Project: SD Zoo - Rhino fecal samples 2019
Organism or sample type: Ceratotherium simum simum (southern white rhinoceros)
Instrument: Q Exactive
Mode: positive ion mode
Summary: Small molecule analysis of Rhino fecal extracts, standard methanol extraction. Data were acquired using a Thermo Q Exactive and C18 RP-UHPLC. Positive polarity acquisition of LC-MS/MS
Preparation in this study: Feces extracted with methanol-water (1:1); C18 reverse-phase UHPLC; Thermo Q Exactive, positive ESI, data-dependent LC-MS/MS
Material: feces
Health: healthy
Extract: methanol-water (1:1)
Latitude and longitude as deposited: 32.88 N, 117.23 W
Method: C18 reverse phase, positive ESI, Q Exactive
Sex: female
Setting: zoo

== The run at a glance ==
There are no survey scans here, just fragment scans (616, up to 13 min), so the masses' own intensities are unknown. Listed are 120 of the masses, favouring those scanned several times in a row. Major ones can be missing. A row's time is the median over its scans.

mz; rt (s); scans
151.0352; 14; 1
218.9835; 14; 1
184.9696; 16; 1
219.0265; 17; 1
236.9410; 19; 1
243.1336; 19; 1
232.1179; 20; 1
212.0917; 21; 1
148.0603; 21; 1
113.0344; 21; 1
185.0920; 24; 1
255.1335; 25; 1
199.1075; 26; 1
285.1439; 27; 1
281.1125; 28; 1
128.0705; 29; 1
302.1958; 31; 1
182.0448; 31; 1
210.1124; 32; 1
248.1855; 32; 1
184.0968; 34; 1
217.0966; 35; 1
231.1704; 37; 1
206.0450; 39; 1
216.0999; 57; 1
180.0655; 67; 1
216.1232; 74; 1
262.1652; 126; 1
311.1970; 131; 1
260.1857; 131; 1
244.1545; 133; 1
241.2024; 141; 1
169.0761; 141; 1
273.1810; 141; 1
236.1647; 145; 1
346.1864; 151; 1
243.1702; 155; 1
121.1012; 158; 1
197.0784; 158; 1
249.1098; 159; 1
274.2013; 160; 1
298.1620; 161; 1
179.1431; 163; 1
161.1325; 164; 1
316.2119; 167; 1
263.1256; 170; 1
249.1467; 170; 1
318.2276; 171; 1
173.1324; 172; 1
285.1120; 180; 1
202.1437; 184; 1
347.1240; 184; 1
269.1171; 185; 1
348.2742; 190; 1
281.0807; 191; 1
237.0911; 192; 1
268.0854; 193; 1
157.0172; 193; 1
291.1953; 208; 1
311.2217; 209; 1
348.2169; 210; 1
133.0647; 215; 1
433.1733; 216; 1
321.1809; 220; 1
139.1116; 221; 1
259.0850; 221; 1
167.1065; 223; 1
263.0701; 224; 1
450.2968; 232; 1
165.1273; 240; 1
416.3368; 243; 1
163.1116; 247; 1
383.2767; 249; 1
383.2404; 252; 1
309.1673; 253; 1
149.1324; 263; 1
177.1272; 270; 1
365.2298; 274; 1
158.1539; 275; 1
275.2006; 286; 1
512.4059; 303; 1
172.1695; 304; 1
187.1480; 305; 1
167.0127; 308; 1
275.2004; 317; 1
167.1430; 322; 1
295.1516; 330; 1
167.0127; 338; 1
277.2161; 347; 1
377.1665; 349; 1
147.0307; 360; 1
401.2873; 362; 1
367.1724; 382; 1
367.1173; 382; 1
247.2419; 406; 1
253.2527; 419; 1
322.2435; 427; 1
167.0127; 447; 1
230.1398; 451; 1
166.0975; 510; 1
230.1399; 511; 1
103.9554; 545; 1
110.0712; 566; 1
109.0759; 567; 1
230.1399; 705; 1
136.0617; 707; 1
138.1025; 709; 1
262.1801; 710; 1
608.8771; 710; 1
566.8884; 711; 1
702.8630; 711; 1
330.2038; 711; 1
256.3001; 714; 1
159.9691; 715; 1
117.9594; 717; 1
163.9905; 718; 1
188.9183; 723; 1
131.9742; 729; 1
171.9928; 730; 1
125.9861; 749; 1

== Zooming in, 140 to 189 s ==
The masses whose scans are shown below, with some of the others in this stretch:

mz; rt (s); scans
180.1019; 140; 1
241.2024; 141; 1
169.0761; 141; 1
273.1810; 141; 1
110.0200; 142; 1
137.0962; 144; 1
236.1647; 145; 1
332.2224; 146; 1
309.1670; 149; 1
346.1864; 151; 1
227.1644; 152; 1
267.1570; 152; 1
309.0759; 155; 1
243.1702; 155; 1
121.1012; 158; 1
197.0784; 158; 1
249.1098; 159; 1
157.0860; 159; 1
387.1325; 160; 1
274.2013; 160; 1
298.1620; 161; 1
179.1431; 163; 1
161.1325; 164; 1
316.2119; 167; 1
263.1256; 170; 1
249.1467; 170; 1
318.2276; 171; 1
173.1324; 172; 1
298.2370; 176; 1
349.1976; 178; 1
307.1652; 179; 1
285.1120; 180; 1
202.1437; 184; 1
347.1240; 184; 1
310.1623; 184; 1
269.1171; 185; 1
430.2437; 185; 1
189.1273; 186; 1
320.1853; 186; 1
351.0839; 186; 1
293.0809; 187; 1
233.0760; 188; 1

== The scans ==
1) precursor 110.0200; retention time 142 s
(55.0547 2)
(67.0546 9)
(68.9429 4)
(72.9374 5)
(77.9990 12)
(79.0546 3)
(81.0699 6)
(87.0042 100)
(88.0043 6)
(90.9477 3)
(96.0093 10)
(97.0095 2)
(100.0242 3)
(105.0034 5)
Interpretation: Likely inorganic or metal-containing ion. This scan alone may not settle the call.

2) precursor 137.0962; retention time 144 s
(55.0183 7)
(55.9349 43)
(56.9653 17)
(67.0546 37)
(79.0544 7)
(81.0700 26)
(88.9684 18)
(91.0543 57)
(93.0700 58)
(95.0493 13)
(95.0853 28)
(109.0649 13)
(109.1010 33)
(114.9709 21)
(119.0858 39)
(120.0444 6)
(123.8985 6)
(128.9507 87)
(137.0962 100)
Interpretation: The ion is C9H13O+.
Fragment ions: 137.0962 = C9H13O+ (precursor) | 119.0858 = C9H11+ loss of H2O | 109.1010 = C8H13+ loss of CO | 109.0649 = C7H9O+ loss of C2H4 | 95.0853 = C7H11+ loss of C2H2O | 95.0493 = C6H7O+ loss of C3H6 | 93.0700 = C7H9+ loss of C2H4O | 91.0543 = C7H7+ loss of C2H6O | 81.0700 = C6H9+ loss of C3H4O | 79.0544 = C6H7+ loss of C3H6O | 67.0546 = C5H7+ loss of C4H6O | 55.0183 = C3H3O+ loss of C6H10

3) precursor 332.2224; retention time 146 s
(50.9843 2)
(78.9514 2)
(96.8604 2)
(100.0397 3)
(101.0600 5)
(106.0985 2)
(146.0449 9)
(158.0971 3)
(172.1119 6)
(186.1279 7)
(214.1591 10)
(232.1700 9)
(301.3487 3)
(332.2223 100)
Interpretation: Best ion formula, uncertain: C20H30NO3+. This scan alone may not settle the call.
Fragment ions: 332.2223 = C20H30NO3+ (precursor) | 232.1700 = C15H22NO+ loss of C5H8O2 | 214.1591 = C15H20N+ loss of C5H10O3 | 186.1279 = C13H16N+ loss of C7H14O3 | 172.1119 = C12H14N+ loss of C8H16O3 | 158.0971 = C11H12N+ loss of C9H18O3 | 101.0600 = C5H9O2+ | 100.0397 = C4H6NO2+

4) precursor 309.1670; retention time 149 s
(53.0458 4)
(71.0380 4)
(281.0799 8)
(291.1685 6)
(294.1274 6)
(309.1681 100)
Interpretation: Best ion formula, uncertain: C15H26NaO5+. Another ion of the same compound would help confirm this.

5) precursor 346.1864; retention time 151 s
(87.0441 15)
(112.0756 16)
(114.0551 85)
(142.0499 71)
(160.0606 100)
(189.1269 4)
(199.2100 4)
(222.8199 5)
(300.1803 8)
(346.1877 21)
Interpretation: By mass alone: 160.0606 C6H10NO4+, 142.0499 C6H8NO3+, 114.0551 C5H8NO2+, 112.0756 C6H10NO+, 87.0441 C4H7O2+.

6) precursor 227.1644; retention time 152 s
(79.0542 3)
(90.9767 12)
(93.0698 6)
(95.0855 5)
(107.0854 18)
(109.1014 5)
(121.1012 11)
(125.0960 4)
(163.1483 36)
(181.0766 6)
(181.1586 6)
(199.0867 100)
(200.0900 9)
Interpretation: The ion is C13H23O3+. Another ion of the same compound would help confirm this.

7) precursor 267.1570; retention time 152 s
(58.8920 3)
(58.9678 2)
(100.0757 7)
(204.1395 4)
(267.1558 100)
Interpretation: Best ion formula, uncertain: C13H24NaO4+. This scan alone may not settle the call.

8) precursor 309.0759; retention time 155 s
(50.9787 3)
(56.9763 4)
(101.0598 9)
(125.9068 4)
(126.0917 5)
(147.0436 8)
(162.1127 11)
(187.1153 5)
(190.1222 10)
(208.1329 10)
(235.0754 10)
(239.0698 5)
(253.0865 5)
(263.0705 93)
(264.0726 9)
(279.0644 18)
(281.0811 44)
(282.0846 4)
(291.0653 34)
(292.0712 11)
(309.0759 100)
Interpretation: Ion C18H13O5+, likely [M+H]+ of C18H12O5; structure open.
Fragment ions: 309.0759 = C18H13O5+ (precursor) | 291.0653 = C18H11O4+ loss of H2O | 281.0811 = C17H13O4+ loss of CO | 279.0644 = C17H11O4+ loss of CH2O | 263.0705 = C17H11O3+ loss of CH2O2 | 253.0865 = C16H13O3+ loss of C2O2 | 239.0698 = C15H11O3+ loss of C3H2O2 | 235.0754 = C16H11O2+ loss of C2H2O3 | 147.0436 = C9H7O2+ loss of C9H6O3
Possible structures for C18H12O5 [M+H]+ (probability): 4,9,11-trihydroxy-2-methyl-11H-benzo[b]fluorene-5,10-dione, Cc1cc(O)c2c(c1)C(O)C1=C2C(=O)c2cccc(O)c2C1=O 6% | Lagumycin B, Cc1cc(O)c2c(c1)COC1=C2C(=O)c2cccc(O)c2C1=O 5% | something else 89%

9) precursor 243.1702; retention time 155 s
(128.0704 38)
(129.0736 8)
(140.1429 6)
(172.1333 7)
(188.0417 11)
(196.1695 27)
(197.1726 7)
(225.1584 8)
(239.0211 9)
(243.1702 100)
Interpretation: Best ion formula, uncertain: C12H23N2O3+. This scan alone may not settle the call.

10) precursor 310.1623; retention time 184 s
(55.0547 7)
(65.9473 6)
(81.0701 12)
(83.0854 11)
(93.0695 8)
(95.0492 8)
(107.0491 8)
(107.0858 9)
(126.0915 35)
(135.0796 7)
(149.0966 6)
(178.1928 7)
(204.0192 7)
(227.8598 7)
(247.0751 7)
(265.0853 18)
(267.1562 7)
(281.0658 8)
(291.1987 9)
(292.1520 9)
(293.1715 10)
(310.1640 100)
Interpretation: Precursor loses H2O to 292.1520, HNCO to 267.1562. By mass alone: 126.0915 C7H12NO+, 107.0858 C8H11+, 107.0491 C7H7O+, 95.0492 C6H7O+, 93.0695 C7H9+, 83.0854 C6H11+, 81.0701 C6H9+, 55.0547 C4H7+.

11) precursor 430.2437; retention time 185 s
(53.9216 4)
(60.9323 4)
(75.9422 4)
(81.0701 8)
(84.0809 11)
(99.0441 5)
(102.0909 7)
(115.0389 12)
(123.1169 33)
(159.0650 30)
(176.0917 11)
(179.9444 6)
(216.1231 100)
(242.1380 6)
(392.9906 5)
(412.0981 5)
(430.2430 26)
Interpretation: Likely COC(=O)CCC(=O)OCCN1C(C)(C)CC(OC(=O)CCC(=O)OC)CC1(C)C (C21H35NO8, [M+H]+).
Fragment ions: 430.2430 = C21H36NO8+ (precursor) | 242.1380 = C12H20NO4+ loss of C9H16O4 | 216.1231 = C10H18NO4+ | 176.0917 = C7H14NO4+ | 159.0650 = C7H11O4+ (*CCOC(=O)CCC(=O)OC) | 123.1169 = C9H15+ | 115.0389 = C5H7O3+ (*C(=O)CCC(=O)OC) | 102.0909 = C5H12NO+ | 99.0441 = C5H7O2+ | 84.0809 = C5H10N+ tetrahydropyridinium (piperidine type) | 81.0701 = C6H9+
Possible structures for C21H35NO8 [M+H]+ (probability): COC(=O)CCC(=O)OCCN1C(C)(C)CC(OC(=O)CCC(=O)OC)CC1(C)C 77% | something else 23%

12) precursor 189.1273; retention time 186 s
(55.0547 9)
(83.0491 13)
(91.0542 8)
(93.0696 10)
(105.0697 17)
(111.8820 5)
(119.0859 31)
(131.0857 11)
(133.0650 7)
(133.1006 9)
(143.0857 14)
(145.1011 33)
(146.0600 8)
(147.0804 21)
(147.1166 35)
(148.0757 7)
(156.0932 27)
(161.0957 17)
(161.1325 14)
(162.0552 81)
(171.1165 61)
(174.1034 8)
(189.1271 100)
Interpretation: The ion is C13H17O+.
Fragment ions: 189.1271 = C13H17O+ (precursor) | 171.1165 = C13H15+ loss of H2O | 161.1325 = C12H17+ loss of CO | 161.0957 = C11H13O+ loss of C2H4 | 156.0932 = C12H12+• | 147.1166 = C11H15+ loss of C2H2O | 147.0804 = C10H11O+ loss of C3H6 | 145.1011 = C11H13+ loss of C2H4O | 143.0857 = C11H11+ loss of C2H6O | 133.1006 = C10H13+ loss of C3H4O | 133.0650 = C9H9O+ loss of C4H8 | 131.0857 = C10H11+ loss of C3H6O | 119.0859 = C9H11+ loss of C4H6O | 105.0697 = C8H9+ loss of C5H8O | 93.0696 = C7H9+ loss of C6H8O | 91.0542 = C7H7+ loss of C6H10O | 83.0491 = C5H7O+ loss of C8H10 | 55.0547 = C4H7+ loss of C9H10O

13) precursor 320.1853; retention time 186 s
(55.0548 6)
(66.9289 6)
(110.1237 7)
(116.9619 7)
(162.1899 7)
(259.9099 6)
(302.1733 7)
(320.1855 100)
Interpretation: Best ion formula, uncertain: C18H26NO4+. This scan alone may not settle the call.

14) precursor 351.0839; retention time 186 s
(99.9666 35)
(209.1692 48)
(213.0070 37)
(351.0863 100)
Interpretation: Best ion formula, uncertain: C18H16NaO6+. This scan alone may not settle the call.

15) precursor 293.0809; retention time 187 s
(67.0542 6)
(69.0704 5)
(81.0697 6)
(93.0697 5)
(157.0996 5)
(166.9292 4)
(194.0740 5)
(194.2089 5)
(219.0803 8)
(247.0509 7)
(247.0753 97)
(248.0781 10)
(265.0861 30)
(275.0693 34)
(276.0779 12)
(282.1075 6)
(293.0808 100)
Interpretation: Ion C18H13O4+, likely [M+H]+ of C18H12O4; structure open.
Fragment ions: 293.0808 = C18H13O4+ (precursor) | 276.0779 = C18H12O3+• | 265.0861 = C17H13O3+ loss of CO | 247.0753 = C17H11O2+ loss of CH2O2 | 219.0803 = C16H11O+ loss of C2H2O3
Possible structures for C18H12O4 [M+H]+ (probability): Polyporic acid, O=C1C(O)=C(c2ccccc2)C(=O)C(O)=C1c1ccccc1 46% | Tanshinol A, Cc1coc2c1C(=O)C(=O)c1c-2ccc2c(CO)cccc12 16% | 2,3-dihydroxy-2,3-dihydrochrysene-1,4-dione, O=C1c2ccc3c(ccc4ccccc43)c2C(=O)C(O)C1O 5% | something else 33%

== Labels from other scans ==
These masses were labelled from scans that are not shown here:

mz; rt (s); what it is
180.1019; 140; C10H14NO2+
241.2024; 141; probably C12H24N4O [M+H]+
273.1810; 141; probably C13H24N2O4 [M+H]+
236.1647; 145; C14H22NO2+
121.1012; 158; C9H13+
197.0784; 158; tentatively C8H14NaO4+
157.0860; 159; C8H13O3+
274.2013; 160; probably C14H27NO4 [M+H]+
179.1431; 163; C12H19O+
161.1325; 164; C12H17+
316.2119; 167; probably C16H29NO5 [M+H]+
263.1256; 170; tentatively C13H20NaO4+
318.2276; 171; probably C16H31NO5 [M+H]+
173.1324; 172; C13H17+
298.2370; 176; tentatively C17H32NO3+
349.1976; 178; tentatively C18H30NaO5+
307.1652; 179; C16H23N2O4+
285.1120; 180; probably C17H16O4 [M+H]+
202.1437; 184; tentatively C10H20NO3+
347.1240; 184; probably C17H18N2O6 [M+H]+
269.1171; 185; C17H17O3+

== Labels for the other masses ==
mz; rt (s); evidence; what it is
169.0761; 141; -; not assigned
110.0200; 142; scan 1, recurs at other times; probably an inorganic or metal-containing ion (perhaps background, or a peak's tail)
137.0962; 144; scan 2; C9H13O+
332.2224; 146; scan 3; tentatively C20H30NO3+
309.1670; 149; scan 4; tentatively C15H26NaO5+
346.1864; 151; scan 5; not assigned
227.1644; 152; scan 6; probably C13H23O3+
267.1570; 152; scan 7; tentatively C13H24NaO4+
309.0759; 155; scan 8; probably C18H12O5 [M+H]+
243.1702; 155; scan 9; tentatively C12H23N2O3+
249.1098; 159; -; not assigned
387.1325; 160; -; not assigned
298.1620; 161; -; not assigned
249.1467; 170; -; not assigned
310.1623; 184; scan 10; not assigned
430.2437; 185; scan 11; likely COC(=O)CCC(=O)OCCN1C(C)(C)CC(OC(=O)CCC(=O)OC)CC1(C)C, C21H35NO8 [M+H]+, usually a lab contaminant
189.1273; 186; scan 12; C13H17O+
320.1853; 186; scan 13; tentatively C18H26NO4+
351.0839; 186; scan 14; tentatively C18H16NaO6+
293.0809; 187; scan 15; probably C18H12O4 [M+H]+
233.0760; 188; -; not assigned